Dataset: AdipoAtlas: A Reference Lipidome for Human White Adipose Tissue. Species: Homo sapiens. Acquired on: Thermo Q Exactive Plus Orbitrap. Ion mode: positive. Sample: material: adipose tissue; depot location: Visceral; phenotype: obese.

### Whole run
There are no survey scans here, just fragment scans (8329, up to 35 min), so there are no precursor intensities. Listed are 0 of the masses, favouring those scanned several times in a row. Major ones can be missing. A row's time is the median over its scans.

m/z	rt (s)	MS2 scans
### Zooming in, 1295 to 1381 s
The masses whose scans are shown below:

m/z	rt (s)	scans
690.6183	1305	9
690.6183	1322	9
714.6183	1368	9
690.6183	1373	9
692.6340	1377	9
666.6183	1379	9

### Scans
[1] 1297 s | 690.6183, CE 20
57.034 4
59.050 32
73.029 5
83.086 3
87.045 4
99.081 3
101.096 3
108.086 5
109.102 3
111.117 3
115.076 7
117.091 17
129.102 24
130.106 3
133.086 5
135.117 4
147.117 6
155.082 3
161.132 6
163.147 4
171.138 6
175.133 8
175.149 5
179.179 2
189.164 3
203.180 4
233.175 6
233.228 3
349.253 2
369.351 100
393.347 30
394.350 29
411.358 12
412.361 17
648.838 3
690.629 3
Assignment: The ion is C47H80NO2+. Class: Steroids and steroid derivatives.
Annotated peaks: 57.034: C3H5O+ | 59.050: C3H7O+ | 73.029: C3H5O2+ | 87.045: C4H7O2+ | 115.076: C6H11O2+ | 117.091: C6H13O2+ | 135.117: C10H15+ | 147.117: C11H15+ | 161.132: C12H17+ | 171.138: C10H19O2+ | 175.149: C13H19+ | 203.180: C15H23+ | 369.351: C27H45+ | 394.350: C28H44N+ | 411.358: C29H47O+ | 412.361: C28H46NO+

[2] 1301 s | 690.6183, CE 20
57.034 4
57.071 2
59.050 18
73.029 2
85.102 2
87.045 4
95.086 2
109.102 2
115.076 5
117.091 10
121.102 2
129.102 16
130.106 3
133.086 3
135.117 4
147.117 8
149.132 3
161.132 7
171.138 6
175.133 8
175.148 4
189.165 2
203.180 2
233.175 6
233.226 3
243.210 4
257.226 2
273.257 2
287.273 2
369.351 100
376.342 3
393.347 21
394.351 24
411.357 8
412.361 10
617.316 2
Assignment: Likely the lipid CE 20:4 (C47H76O2, [M+NH4]+).
Annotated peaks: 57.034: C3H5O+ | 59.050: C3H7O+ | 115.076: C6H11O2+ | 117.091: C6H13O2+ | 147.117: C11H15+ | 161.132: C12H17+ | 171.138: C10H19O2+ | 369.351: C27H45+ | 412.361: C28H46NO+

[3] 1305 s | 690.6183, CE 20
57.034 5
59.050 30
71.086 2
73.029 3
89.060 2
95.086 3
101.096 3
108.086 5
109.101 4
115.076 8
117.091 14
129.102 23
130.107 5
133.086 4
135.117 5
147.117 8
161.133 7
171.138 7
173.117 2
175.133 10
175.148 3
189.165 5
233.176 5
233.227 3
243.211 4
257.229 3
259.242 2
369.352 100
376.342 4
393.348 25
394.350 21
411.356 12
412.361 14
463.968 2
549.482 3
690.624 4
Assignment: The ion is C47H80NO2+. Class: Steroids and steroid derivatives.
Annotated peaks: 57.034: C3H5O+ | 59.050: C3H7O+ | 109.101: C8H13+ | 115.076: C6H11O2+ | 117.091: C6H13O2+ | 135.117: C10H15+ | 147.117: C11H15+ | 161.133: C12H17+ | 171.138: C10H19O2+ | 189.165: C14H21+ | 243.211: C18H27+ | 369.352: C27H45+ | 393.348: C29H45+ | 394.350: C28H44N+ | 412.361: C28H46NO+ | 690.624: precursor

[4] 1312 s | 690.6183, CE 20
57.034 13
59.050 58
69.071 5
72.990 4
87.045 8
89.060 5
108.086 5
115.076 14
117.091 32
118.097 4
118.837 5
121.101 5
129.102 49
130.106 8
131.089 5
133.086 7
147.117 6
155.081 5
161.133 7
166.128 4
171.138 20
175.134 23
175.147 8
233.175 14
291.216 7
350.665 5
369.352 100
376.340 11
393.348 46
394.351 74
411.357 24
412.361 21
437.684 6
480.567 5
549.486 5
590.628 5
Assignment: The ion is C47H80NO2+. Class: Steroids and steroid derivatives.
Annotated peaks: 57.034: C3H5O+ | 59.050: C3H7O+ | 69.071: C5H9+ | 87.045: C4H7O2+ | 115.076: C6H11O2+ | 117.091: C6H13O2+ | 121.101: C9H13+ | 147.117: C11H15+ | 161.133: C12H17+ | 171.138: C10H19O2+ | 175.147: C13H19+ | 369.352: C27H45+ | 393.348: C29H45+ | 394.351: C28H44N+ | 412.361: C28H46NO+

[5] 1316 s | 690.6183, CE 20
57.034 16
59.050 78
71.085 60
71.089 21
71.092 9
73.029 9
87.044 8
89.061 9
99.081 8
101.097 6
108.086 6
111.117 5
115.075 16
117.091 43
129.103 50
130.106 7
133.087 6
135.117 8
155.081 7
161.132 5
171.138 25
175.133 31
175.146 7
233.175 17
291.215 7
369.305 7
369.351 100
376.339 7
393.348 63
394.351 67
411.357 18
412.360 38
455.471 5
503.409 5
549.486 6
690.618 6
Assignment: The ion is C47H80NO2+. Class: Steroids and steroid derivatives.
Annotated peaks: 57.034: C3H5O+ | 59.050: C3H7O+ | 71.085: C5H11+ | 73.029: C3H5O2+ | 87.044: C4H7O2+ | 99.081: C6H11O+ | 101.097: C6H13O+ | 111.117: C8H15+ | 115.075: C6H11O2+ | 117.091: C6H13O2+ | 135.117: C10H15+ | 161.132: C12H17+ | 171.138: C10H19O2+ | 369.351: C27H45+ | 394.351: C28H44N+ | 412.360: C28H46NO+ | 690.618: precursor

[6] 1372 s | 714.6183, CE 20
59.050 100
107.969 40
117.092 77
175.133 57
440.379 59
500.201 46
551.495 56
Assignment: Ion formula probably C47H81NNaO2+. Another ion of the same compound would help confirm this.
Annotated peaks: 59.050: C3H7O+ | 117.092: C6H13O2+

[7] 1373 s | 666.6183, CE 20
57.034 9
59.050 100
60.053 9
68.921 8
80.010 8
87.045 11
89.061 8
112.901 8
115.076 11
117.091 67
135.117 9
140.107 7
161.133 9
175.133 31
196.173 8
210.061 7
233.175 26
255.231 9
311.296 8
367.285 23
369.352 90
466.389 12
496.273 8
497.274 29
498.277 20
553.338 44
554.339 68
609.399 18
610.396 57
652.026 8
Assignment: The ion is C45H80NO2+. A better scan would help confirm this.

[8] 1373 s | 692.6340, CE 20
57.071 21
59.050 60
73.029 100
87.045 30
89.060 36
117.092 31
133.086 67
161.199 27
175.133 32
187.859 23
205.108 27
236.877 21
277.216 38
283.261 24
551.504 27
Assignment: Ion formula probably C47H82NO2+.
Annotated peaks: 57.071: C4H9+ | 59.050: C3H7O+ | 73.029: C3H5O2+ | 87.045: C4H7O2+ | 117.092: C6H13O2+ | 277.216: C18H29O2+ | 283.261: C18H35O2+

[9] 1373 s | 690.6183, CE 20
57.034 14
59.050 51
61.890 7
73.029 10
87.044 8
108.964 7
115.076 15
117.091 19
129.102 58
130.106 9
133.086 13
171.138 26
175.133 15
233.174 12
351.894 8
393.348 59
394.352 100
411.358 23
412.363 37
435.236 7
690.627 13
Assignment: Ion formula probably C45H81NNaO2+. Another ion of the same compound would help confirm this.
Annotated peaks: 57.034: C3H5O+ | 59.050: C3H7O+ | 73.029: C3H5O2+ | 87.044: C4H7O2+ | 115.076: C6H11O2+ | 117.091: C6H13O2+ | 171.138: C10H19O2+ | 411.358: C27H48NaO+

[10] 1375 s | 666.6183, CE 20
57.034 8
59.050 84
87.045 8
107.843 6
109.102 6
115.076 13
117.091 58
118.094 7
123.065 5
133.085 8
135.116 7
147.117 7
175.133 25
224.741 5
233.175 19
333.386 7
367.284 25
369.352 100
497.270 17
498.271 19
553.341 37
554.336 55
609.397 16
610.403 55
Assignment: The ion is C45H80NO2+. Class: Steroids and steroid derivatives.
Annotated peaks: 57.034: C3H5O+ | 59.050: C3H7O+ | 87.045: C4H7O2+ | 109.102: C8H13+ | 115.076: C6H11O2+ | 117.091: C6H13O2+ | 135.116: C10H15+ | 147.117: C11H15+ | 369.352: C27H45+

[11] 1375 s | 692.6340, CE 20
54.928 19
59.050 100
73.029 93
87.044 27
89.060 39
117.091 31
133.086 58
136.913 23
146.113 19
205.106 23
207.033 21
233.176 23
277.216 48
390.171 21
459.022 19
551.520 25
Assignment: Ion formula probably C47H82NO2+.
Annotated peaks: 59.050: C3H7O+ | 73.029: C3H5O2+ | 87.044: C4H7O2+ | 117.091: C6H13O2+ | 277.216: C18H29O2+ | 551.520: C39H67O+ loss of C8H15NO

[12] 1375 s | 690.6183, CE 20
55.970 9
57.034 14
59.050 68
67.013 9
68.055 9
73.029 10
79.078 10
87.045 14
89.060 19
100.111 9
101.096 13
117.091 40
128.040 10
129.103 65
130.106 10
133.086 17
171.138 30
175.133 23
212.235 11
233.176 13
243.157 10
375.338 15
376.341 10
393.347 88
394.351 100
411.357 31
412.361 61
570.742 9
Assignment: Ion formula probably C45H81NNaO2+. Another ion of the same compound would help confirm this.
Annotated peaks: 57.034: C3H5O+ | 59.050: C3H7O+ | 73.029: C3H5O2+ | 87.045: C4H7O2+ | 100.111: C6H14N+ | 101.096: C6H13O+ | 117.091: C6H13O2+ | 171.138: C10H19O2+ | 394.351: C28H44N+ | 411.357: C27H48NaO+ | 412.361: C28H46NO+

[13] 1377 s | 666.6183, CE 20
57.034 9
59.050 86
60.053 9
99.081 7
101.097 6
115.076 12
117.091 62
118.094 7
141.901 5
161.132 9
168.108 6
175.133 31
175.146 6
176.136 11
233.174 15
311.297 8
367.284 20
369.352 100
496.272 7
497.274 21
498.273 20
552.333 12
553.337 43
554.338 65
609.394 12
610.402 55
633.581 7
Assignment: The ion is C45H80NO2+. A better scan would help confirm this.

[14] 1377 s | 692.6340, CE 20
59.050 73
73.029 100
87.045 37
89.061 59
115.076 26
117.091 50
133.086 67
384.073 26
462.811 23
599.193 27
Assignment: Ion formula probably C47H82NO2+.
Annotated peaks: 59.050: C3H7O+ | 73.029: C3H5O2+ | 87.045: C4H7O2+ | 115.076: C6H11O2+ | 117.091: C6H13O2+
Structure candidates for C47H78O2 [M+NH4]+, most likely first: 6% CCCCCC=CCC=CCC=CCCCCC(=O)OC1CCC2(C)C(=CCC3C2CCC2(C)C(C(C)CCC(CC)C(C)C)CCC32)C1 | 5% CCCCCC=CCC=CCC=CCC=CCCCC(=O)OC1CCC2(C)C(CCC3C2CCC2(C)C(C(C)CCCC(C)C)CCC32)C1 | 89% not listed

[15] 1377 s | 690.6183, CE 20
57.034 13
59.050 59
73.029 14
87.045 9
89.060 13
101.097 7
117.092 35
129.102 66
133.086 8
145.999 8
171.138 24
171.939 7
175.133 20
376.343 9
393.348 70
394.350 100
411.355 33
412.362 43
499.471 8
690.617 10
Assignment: Ion formula probably C45H81NNaO2+. Another ion of the same compound would help confirm this.
Annotated peaks: 57.034: C3H5O+ | 59.050: C3H7O+ | 73.029: C3H5O2+ | 87.045: C4H7O2+ | 101.097: C6H13O+ | 117.092: C6H13O2+ | 171.138: C10H19O2+ | 394.350: C28H44N+ | 690.617: precursor

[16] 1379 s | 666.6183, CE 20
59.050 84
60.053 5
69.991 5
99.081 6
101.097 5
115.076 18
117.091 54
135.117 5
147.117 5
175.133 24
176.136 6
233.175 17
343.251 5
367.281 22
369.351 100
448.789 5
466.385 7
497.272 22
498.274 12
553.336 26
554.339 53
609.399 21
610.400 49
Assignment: Lipid CE 18:2 (C45H76O2, [M+NH4]+); chains and positions are not fixed. A better scan would help confirm this.
Annotated peaks: 59.050: C3H7O+ | 99.081: C6H11O+ | 101.097: C6H13O+ | 115.076: C6H11O2+ | 117.091: C6H13O2+ | 135.117: C10H15+ | 147.117: C11H15+ | 369.351: C27H45+

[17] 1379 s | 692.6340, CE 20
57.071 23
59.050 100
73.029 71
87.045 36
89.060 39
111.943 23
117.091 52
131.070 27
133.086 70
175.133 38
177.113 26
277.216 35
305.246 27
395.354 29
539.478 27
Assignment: Ion formula probably C47H82NO2+.
Annotated peaks: 57.071: C4H9+ | 59.050: C3H7O+ | 73.029: C3H5O2+ | 87.045: C4H7O2+ | 117.091: C6H13O2+ | 277.216: C18H29O2+ | 305.246: C20H33O2+ | 539.478: C37H63O2+ loss of C10H19N

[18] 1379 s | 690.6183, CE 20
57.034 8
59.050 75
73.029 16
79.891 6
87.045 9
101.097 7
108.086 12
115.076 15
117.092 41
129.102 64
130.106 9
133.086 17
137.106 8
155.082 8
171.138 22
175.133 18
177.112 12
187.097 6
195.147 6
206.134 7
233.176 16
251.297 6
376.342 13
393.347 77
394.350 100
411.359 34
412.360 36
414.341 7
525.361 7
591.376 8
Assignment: Ion formula probably C45H81NNaO2+. Another ion of the same compound would help confirm this.
Annotated peaks: 57.034: C3H5O+ | 59.050: C3H7O+ | 73.029: C3H5O2+ | 87.045: C4H7O2+ | 101.097: C6H13O+ | 115.076: C6H11O2+ | 117.092: C6H13O2+ | 171.138: C10H19O2+ | 394.350: C28H44N+ | 412.360: C28H46NO+ | 414.341: C27H44NO2+

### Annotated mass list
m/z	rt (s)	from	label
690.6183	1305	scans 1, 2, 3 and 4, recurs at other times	likely CE 20:4, C47H76O2 [M+NH4]+ (perhaps background, or a peak's tail)
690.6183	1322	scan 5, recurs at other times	C47H80NO2+ (perhaps background, or a peak's tail)
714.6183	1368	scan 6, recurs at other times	tentatively C47H81NNaO2+ (perhaps background, or a peak's tail)
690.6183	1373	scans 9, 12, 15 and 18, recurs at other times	tentatively C45H81NNaO2+ (perhaps background, or a peak's tail)
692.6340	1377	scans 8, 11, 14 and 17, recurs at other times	tentatively C47H82NO2+ (perhaps background, or a peak's tail)
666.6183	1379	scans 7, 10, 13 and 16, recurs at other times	likely CE 18:2, C45H76O2 [M+NH4]+ (perhaps background, or a peak's tail)